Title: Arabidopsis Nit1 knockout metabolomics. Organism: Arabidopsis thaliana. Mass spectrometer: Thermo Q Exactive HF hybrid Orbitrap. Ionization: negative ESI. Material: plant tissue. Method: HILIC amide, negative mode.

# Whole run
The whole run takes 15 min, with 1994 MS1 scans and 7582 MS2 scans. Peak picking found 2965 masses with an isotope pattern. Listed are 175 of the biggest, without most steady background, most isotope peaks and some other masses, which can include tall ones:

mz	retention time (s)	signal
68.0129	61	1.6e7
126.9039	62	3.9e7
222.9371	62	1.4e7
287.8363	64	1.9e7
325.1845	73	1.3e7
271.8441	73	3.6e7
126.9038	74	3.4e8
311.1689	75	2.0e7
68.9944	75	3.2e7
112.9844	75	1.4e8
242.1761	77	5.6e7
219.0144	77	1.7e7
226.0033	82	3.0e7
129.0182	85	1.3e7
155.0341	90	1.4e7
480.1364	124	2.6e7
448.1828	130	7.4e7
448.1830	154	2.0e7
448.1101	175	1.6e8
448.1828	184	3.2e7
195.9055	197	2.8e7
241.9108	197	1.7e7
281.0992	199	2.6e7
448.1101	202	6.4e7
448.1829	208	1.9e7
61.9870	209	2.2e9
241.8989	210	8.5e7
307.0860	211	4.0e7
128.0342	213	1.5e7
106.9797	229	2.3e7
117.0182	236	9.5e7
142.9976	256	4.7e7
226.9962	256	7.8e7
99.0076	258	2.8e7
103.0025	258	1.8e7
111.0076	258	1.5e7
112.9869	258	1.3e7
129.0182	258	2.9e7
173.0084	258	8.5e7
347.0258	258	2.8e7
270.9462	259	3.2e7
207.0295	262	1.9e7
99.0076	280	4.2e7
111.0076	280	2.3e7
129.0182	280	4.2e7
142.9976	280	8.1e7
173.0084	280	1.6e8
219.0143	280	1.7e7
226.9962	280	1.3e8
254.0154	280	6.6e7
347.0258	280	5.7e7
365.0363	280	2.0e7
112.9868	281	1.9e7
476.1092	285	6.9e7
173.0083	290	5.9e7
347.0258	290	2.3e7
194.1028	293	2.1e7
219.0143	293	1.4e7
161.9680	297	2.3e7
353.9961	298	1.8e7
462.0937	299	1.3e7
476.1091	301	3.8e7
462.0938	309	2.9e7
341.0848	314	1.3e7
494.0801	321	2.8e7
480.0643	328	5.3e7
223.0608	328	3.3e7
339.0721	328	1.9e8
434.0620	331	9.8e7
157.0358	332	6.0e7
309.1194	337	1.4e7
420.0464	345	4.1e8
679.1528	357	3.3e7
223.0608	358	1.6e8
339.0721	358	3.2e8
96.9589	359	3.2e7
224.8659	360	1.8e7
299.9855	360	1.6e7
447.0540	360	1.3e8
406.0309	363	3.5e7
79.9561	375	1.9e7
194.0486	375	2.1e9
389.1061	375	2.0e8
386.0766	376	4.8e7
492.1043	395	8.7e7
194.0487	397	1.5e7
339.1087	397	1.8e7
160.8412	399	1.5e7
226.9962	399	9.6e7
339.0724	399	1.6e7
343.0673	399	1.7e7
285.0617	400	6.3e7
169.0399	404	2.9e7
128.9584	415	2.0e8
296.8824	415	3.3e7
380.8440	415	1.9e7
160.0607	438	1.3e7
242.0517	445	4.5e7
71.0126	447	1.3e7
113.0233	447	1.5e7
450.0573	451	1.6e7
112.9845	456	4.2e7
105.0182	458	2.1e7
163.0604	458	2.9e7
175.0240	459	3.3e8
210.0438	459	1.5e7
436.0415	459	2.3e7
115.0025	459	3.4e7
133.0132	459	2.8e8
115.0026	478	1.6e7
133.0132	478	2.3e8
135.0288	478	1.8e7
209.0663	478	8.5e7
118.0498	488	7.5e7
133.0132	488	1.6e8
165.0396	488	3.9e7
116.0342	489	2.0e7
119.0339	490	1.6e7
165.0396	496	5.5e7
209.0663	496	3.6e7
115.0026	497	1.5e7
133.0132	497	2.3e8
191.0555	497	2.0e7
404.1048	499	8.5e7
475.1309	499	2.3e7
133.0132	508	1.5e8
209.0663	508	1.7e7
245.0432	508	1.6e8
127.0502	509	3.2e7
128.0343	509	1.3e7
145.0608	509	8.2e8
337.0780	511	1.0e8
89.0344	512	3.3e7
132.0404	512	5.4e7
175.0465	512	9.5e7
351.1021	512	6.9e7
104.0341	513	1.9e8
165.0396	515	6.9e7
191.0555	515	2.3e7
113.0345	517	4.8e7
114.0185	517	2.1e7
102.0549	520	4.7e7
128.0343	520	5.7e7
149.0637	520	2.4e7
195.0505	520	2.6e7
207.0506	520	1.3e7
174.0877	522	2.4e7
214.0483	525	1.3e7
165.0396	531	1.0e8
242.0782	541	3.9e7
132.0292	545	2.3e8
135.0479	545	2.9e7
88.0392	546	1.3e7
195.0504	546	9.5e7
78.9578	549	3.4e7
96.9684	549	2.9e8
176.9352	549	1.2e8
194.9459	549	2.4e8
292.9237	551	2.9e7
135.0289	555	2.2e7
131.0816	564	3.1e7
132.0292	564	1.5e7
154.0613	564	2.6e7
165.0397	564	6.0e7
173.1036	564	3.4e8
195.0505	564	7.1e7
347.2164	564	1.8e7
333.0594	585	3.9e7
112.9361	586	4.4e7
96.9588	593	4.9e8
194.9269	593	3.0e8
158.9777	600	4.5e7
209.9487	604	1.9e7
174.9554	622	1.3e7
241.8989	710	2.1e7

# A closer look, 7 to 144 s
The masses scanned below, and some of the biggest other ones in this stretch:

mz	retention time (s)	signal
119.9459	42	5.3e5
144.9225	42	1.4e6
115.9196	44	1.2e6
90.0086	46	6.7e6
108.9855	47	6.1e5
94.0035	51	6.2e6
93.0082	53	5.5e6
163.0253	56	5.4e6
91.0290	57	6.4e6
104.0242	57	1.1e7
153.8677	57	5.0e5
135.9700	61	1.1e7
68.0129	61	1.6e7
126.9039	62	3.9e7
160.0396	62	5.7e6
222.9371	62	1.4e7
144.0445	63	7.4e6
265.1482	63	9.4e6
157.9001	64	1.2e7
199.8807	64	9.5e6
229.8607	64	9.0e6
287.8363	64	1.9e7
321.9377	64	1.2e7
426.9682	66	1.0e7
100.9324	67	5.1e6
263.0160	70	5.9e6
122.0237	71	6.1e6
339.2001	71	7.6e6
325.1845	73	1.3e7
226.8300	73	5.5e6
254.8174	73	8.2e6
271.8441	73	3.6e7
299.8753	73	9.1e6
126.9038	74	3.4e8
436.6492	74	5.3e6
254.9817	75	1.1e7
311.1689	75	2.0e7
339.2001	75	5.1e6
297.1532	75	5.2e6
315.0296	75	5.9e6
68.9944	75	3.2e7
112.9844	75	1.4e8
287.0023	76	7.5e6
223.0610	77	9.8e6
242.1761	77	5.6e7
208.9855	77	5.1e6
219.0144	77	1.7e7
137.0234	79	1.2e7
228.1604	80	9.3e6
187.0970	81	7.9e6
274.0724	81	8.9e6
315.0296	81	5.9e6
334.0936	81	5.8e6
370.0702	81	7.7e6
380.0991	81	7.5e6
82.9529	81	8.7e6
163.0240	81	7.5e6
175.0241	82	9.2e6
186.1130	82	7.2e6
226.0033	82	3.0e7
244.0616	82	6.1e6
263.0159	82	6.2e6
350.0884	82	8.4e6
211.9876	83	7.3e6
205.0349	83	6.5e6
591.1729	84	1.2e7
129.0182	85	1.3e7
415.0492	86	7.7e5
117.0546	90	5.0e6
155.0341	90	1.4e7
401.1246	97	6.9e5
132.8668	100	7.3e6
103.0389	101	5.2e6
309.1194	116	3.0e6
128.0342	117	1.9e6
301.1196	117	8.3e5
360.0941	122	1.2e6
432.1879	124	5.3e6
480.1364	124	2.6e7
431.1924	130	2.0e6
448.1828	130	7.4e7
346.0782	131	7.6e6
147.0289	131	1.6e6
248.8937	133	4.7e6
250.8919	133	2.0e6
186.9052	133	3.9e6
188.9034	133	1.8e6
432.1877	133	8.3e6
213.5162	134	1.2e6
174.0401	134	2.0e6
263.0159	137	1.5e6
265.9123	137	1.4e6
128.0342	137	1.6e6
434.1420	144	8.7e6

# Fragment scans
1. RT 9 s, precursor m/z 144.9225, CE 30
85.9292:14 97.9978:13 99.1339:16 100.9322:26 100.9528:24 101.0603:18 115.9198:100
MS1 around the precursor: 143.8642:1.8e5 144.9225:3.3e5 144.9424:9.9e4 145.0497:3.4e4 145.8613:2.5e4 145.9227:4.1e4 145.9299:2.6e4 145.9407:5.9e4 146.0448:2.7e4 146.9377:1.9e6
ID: Likely inorganic or metal-containing ion. (p = 0.80)

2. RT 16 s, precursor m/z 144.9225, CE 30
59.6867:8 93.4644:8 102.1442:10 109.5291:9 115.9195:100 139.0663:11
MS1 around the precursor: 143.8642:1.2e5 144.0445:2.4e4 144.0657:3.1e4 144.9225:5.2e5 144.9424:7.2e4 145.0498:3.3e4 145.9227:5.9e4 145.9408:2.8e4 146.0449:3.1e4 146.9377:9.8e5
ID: Likely inorganic or metal-containing ion. This scan alone may not settle the call. (p = 0.78)

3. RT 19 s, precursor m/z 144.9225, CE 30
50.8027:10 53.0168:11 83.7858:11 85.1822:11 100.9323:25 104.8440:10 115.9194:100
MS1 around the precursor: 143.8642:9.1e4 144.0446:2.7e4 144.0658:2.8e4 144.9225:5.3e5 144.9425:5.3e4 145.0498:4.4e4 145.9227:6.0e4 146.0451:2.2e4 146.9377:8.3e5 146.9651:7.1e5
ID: Likely inorganic or metal-containing ion. This scan alone may not settle the call. (p = 0.77)

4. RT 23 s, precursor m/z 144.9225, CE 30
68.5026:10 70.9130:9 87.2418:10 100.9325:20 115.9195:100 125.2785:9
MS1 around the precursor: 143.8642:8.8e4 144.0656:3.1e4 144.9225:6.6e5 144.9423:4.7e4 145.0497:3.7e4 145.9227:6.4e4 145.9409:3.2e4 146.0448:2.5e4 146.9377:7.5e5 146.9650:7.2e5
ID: Likely inorganic or metal-containing ion. This scan alone may not settle the call. (p = 0.78)

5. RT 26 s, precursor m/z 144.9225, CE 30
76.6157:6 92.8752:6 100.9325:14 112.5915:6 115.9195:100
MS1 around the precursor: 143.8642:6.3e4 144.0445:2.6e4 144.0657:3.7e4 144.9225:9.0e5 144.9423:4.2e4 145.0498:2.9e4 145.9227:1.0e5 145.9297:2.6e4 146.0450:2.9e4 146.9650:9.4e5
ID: Likely inorganic or metal-containing ion. This scan alone may not settle the call. (p = 0.76)

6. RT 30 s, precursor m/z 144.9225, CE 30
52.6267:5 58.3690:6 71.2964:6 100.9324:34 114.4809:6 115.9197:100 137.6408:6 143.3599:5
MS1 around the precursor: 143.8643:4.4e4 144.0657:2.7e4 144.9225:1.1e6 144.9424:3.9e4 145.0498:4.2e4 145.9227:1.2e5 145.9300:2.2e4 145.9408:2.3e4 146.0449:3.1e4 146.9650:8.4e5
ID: Likely inorganic or metal-containing ion. (p = 0.80)

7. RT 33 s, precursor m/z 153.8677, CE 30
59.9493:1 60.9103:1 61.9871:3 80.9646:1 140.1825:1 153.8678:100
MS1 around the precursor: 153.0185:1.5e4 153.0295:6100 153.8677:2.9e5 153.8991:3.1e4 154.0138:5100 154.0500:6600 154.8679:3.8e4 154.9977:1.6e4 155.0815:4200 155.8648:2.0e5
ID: Likely inorganic or metal-containing ion. (p = 0.65)

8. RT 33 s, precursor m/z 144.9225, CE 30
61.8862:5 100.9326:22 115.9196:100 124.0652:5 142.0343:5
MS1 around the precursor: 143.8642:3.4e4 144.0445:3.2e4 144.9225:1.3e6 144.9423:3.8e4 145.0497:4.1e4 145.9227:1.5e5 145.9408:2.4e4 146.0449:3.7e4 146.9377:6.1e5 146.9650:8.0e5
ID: Likely inorganic or metal-containing ion. (p = 0.65)

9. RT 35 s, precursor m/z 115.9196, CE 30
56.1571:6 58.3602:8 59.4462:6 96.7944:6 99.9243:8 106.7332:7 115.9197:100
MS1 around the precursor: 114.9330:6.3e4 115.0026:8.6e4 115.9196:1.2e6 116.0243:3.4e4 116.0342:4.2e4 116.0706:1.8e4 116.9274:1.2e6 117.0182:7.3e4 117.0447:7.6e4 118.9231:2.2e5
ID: Likely inorganic or metal-containing ion. This scan alone may not settle the call. (p = 0.78)

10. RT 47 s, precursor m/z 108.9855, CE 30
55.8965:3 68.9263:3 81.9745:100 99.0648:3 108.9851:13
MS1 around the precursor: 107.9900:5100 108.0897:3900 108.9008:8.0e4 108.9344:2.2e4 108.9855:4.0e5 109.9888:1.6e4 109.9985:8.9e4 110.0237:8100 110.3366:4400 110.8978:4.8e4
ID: Likely inorganic or metal-containing ion. (p = 0.65)

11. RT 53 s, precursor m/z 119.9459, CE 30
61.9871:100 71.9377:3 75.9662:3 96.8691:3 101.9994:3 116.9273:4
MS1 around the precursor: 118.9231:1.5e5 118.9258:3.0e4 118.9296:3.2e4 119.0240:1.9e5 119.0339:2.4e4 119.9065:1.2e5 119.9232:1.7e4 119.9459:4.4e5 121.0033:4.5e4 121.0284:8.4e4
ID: Likely inorganic or metal-containing ion. (p = 0.65)

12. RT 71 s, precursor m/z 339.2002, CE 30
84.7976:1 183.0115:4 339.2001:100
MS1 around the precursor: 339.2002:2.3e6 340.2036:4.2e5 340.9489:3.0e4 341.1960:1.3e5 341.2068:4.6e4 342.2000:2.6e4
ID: Likely formula C19H32O3S ([M-H]-, ion C19H31O3S-). This scan alone may not settle the call. (p = 0.81).
Peak formulas, by exact mass:
- m/z 339.2001 C19H31O3S- precursor
- m/z 183.0115 C8H7O3S- loss of C11H24

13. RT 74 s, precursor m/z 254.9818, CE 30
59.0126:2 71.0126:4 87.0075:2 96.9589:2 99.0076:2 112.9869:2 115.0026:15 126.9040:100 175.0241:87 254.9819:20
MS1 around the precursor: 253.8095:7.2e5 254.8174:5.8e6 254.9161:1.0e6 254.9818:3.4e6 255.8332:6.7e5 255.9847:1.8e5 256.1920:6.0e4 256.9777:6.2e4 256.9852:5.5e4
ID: Likely formula C6H8O9S ([M-H]-, ion C6H7O9S-). (p = 0.99) The spectrum may be mixed.
Peak formulas, by exact mass:
- m/z 254.9819 C6H7O9S- precursor
- m/z 175.0241 C6H7O6- loss of SO3
- m/z 115.0026 C4H3O4- loss of C2H4O5S
- m/z 71.0126 C3H3O2- loss of C3H4O7S
Possible structures for C6H8O9S [M-H]- (probability):
- ascorbic acid 2-sulfate, O=C1OC(C(O)CO)C(O)=C1OS(=O)(=O)O (0.25)
- Ascorbic acid 3-sulfate, O=C1OC(C(O)CO)C(OS(=O)(=O)O)=C1O (0.12)
- other (0.63)

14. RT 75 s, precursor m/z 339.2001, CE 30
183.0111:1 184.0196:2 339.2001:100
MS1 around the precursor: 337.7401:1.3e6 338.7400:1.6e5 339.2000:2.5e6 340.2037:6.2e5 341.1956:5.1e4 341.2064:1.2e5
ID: Likely formula C19H32O3S ([M-H]-, ion C19H31O3S-). (p = 0.87).
Peak formulas, by exact mass:
- m/z 339.2001 C19H31O3S- precursor
- m/z 183.0111 C8H7O3S- loss of C11H24

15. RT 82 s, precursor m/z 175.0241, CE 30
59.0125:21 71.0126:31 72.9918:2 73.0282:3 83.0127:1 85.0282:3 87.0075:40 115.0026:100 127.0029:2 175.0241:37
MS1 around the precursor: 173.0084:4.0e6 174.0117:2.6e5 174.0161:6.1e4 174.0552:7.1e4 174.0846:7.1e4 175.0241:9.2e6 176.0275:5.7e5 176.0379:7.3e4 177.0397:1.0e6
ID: C6H8O6, seen as [M-H]-. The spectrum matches Ascorbic acid, O=C1OC(C(O)CO)C(O)=C1O (MSI level 2). Could also be OCC(O)c1oc(O)c(O)c1O.
Peak formulas, by exact mass:
- m/z 175.0241 C6H7O6- precursor
- m/z 127.0029 C5H3O4- loss of CH4O2
- m/z 115.0026 C4H3O4- loss of C2H4O2
- m/z 87.0075 C3H3O3- loss of C3H4O3
- m/z 85.0282 C4H5O2- loss of C2H2O4
- m/z 83.0127 C4H3O2- loss of C2H4O4
- m/z 73.0282 C3H5O2- loss of C3H2O4
- m/z 72.9918 C2HO3- loss of C4H6O3
- m/z 71.0126 C3H3O2- loss of C3H4O4
- m/z 59.0125 C2H3O2- loss of C4H4O4

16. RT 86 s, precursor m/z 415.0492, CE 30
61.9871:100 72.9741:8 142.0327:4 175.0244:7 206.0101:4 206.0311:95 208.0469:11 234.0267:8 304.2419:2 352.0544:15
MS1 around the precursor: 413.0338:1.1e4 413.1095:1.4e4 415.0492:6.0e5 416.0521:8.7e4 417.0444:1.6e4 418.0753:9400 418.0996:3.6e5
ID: Formula candidates: C14H16N4O7PS-, score 0.08.

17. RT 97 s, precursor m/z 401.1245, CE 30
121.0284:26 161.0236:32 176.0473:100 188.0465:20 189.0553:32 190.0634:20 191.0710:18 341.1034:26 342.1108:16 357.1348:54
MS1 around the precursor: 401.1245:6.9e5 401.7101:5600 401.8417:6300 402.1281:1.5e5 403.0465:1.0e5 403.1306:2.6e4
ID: Formula candidates: C22H17N4O4-, score 0.09.

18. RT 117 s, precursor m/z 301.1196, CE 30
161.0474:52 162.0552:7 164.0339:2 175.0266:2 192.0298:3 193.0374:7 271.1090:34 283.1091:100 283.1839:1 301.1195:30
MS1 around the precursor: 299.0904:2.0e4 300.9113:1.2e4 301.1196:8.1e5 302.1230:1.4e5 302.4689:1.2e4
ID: Ion formula probably C16H17N2O4-.

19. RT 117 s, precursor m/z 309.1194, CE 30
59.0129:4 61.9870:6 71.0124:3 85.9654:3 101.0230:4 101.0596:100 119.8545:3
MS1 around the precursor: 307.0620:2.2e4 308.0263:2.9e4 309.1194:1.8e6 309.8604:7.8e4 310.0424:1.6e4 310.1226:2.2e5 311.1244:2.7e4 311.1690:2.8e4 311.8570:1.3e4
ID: Likely formula C11H20O7 ([M+HCOO]-, ion C12H21O9-). (p = 0.85).
Peak formulas, by exact mass:
- m/z 101.0596 C5H9O2-
- m/z 101.0230 C4H5O3-

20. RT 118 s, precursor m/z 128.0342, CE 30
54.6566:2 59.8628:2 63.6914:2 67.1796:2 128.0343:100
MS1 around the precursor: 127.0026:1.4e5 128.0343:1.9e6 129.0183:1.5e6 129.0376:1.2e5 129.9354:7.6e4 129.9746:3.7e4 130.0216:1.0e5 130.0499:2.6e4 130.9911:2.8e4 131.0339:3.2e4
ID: Ion formula C5H6NO3-; adduct and structure open. This scan alone may not settle the call.

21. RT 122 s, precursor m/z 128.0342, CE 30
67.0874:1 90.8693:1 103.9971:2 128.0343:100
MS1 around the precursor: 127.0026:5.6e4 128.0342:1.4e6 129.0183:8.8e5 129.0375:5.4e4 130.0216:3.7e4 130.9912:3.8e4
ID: Ion formula C5H6NO3-; adduct and structure open. This scan alone may not settle the call.

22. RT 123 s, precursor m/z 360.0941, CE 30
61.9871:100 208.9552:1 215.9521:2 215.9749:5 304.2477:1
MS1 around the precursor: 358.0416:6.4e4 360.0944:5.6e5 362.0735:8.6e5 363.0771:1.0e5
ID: Formula candidates: C14H18NO10-, score 0.68.

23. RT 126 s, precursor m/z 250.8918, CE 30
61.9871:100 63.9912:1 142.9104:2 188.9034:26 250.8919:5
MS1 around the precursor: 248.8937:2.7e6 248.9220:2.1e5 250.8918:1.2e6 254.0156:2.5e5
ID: Likely inorganic or metal-containing ion. (p = 0.80)

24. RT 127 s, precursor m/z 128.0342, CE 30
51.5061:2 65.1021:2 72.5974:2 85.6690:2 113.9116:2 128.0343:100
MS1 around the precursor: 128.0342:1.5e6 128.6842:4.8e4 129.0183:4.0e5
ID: Ion formula probably C5H6NO3-. This scan alone may not settle the call.

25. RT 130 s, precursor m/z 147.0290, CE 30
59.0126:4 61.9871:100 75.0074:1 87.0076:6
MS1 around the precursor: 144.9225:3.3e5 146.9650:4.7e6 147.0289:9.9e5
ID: Ion formula probably C5H7O5-. This ion alone may not settle the call. Some main peaks are unassigned, so the spectrum may be mixed. The spectrum may be mixed.

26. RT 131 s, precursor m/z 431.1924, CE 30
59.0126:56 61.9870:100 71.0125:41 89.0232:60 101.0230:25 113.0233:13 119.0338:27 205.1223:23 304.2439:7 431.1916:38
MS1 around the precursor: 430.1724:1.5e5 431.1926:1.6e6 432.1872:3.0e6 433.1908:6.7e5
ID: Ion formula C20H31O10-; adduct and structure open. (p = 0.99).
Peak formulas, by exact mass:
- m/z 431.1916 C20H31O10- precursor
- m/z 205.1223 C13H17O2-
- m/z 119.0338 C4H7O4-
- m/z 113.0233 C5H5O3-
- m/z 101.0230 C4H5O3-
- m/z 89.0232 C3H5O3-
- m/z 71.0125 C3H3O2-
- m/z 59.0126 C2H3O2-

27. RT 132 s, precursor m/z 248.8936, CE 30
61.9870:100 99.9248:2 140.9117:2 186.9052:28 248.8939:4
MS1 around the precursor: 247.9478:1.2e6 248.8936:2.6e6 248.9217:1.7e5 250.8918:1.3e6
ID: Likely inorganic or metal-containing ion. (p = 0.80)

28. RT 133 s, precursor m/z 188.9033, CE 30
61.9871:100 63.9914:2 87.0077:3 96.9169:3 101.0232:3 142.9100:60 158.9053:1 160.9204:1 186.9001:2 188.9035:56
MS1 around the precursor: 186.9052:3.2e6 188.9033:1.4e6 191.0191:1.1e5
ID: Likely inorganic or metal-containing ion. (p = 0.80)

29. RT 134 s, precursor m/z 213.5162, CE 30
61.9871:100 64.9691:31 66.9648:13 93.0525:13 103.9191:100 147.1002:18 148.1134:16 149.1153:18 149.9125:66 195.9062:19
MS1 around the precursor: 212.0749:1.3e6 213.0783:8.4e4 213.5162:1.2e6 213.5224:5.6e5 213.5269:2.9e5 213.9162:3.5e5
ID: Likely inorganic or metal-containing ion. (p = 0.80) The spectrum may be mixed.

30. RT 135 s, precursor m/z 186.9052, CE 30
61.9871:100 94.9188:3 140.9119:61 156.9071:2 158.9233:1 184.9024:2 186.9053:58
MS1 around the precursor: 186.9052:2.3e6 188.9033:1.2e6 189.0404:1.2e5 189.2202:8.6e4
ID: Likely inorganic or metal-containing ion. (p = 0.80)

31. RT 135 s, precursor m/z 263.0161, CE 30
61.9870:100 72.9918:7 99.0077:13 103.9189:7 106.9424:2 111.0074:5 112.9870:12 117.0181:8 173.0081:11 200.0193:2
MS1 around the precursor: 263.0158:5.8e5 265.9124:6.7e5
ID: Ion formula probably C7H7N2O9-. (p = 0.70).
Peak formulas, by exact mass:
- m/z 173.0081 C6H5O6- loss of CH2N2O3
- m/z 117.0181 C4H5O4- loss of C3H2N2O5
- m/z 112.9870 C4HO4- loss of C3H6N2O5
- m/z 111.0074 C5H3O3- loss of C2H4N2O6
- m/z 99.0077 C4H3O3- loss of C3H4N2O6
- m/z 72.9918 C2HO3- loss of C5H6N2O6

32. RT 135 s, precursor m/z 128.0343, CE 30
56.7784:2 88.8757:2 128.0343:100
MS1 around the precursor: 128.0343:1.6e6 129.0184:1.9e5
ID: Ion formula probably C5H6NO3-. This scan alone may not settle the call.

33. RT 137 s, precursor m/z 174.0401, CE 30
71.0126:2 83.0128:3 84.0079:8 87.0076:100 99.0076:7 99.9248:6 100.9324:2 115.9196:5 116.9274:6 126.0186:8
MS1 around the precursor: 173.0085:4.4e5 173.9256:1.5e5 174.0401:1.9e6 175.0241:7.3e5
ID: Ion formula probably C6H8NO5-. (p = 0.67).
Peak formulas, by exact mass:
- m/z 126.0186 C5H4NO3- loss of CH4O2
- m/z 99.0076 C4H3O3- loss of C2H5NO2
- m/z 87.0076 C3H3O3- loss of C3H5NO2
- m/z 84.0079 C3H2NO2- loss of C3H6O3

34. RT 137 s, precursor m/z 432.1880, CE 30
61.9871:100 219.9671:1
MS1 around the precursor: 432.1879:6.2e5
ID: Ion formula probably C19H30NO10-. This scan alone may not settle the call. (p = 0.76)

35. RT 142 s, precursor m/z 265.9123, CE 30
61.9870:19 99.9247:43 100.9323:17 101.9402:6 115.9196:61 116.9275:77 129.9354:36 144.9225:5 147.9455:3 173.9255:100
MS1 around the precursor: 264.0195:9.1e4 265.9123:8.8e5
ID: Likely inorganic or metal-containing ion. (p = 0.80)

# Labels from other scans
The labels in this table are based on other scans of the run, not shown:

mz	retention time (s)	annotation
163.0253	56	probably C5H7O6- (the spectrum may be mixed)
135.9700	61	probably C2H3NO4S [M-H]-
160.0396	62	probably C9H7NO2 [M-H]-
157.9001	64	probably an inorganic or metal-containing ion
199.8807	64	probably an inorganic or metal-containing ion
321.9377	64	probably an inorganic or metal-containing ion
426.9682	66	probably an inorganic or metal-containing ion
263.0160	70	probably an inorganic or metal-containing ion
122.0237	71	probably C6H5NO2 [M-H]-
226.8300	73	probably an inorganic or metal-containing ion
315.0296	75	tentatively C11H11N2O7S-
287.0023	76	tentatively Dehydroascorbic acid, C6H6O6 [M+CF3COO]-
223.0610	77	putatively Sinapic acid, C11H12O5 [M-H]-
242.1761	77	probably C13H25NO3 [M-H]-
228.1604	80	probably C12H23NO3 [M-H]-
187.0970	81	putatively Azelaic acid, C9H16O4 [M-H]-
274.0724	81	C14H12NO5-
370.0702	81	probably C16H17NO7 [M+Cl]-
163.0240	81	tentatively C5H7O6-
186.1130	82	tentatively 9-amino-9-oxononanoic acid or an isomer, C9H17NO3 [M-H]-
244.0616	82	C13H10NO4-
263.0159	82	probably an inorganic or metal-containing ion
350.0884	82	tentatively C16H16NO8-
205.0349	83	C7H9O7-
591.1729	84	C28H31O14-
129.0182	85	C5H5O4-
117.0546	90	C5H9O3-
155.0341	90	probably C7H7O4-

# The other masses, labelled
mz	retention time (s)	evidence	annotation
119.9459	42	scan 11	probably an inorganic or metal-containing ion
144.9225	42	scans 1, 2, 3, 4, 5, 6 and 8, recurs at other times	probably an inorganic or metal-containing ion (perhaps background, or a peak's tail)
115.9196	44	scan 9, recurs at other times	probably an inorganic or metal-containing ion (perhaps background, or a peak's tail)
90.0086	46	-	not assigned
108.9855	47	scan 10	probably an inorganic or metal-containing ion
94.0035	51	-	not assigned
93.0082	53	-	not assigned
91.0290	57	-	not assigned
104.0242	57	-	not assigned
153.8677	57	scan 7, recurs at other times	probably an inorganic or metal-containing ion (perhaps background, or a peak's tail)
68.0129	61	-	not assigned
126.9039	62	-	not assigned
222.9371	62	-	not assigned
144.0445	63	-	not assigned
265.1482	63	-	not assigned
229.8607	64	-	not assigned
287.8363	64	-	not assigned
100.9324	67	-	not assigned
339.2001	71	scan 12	probably C19H32O3S [M-H]-
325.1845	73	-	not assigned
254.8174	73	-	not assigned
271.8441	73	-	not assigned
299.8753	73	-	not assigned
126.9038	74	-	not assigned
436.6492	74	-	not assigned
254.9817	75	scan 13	probably C6H8O9S [M-H]- (the spectrum may be mixed)
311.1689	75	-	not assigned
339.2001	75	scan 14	probably C19H32O3S [M-H]-
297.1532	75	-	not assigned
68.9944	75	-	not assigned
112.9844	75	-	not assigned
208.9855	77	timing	probably [M+Cl]- of the molecule that gives 287.0023 (tentatively Dehydroascorbic acid)
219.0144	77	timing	probably [M+HCOO]- of the molecule that gives 287.0023 (tentatively Dehydroascorbic acid)
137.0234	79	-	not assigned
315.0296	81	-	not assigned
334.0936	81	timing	probably [M-H]- of the molecule that gives 370.0702 (C16H17NO7)
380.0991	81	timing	probably [M+HCOO]- of the molecule that gives 370.0702 (C16H17NO7)
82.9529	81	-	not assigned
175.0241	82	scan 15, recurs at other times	putatively Ascorbic acid or an isomer, C6H8O6 [M-H]- (perhaps background, or a peak's tail)
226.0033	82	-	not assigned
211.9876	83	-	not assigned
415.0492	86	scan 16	not assigned
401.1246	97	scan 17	not assigned
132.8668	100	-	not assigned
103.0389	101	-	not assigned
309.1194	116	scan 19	probably C11H20O7 [M+HCOO]-
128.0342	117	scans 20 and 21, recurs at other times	probably C5H6NO3- (perhaps background, or a peak's tail)
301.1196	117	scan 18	tentatively C16H17N2O4-
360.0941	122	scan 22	not assigned
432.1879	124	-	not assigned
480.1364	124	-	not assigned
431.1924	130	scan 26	C20H31O10-
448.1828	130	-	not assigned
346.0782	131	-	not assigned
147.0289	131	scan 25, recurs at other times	tentatively C5H7O5- (the spectrum may be mixed) (perhaps background, or a peak's tail)
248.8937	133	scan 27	probably an inorganic or metal-containing ion
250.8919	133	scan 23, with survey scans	probably an isotope peak of 248.8937
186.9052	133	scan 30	probably an inorganic or metal-containing ion
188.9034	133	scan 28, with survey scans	probably an isotope peak of 186.9052
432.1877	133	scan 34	tentatively C19H30NO10-
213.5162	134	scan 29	probably an inorganic or metal-containing ion
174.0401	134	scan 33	tentatively C6H8NO5-
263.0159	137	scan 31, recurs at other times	tentatively C7H7N2O9- (perhaps background, or a peak's tail)
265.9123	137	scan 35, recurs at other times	probably an inorganic or metal-containing ion (perhaps background, or a peak's tail)
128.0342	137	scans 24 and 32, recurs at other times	tentatively C5H6NO3- (perhaps background, or a peak's tail)
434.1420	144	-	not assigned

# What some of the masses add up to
- At 76 s, 3 masses probably come from one molecule, tentatively Dehydroascorbic acid (C6H6O6): 287.0023 [M+CF3COO]-, 219.0144 [M+HCOO]- and 208.9855 [M+Cl]-.
- At 81 s, 3 masses probably come from one molecule, C16H17NO7: 370.0702 [M+Cl]-, 334.0936 [M-H]- and 380.0991 [M+HCOO]-.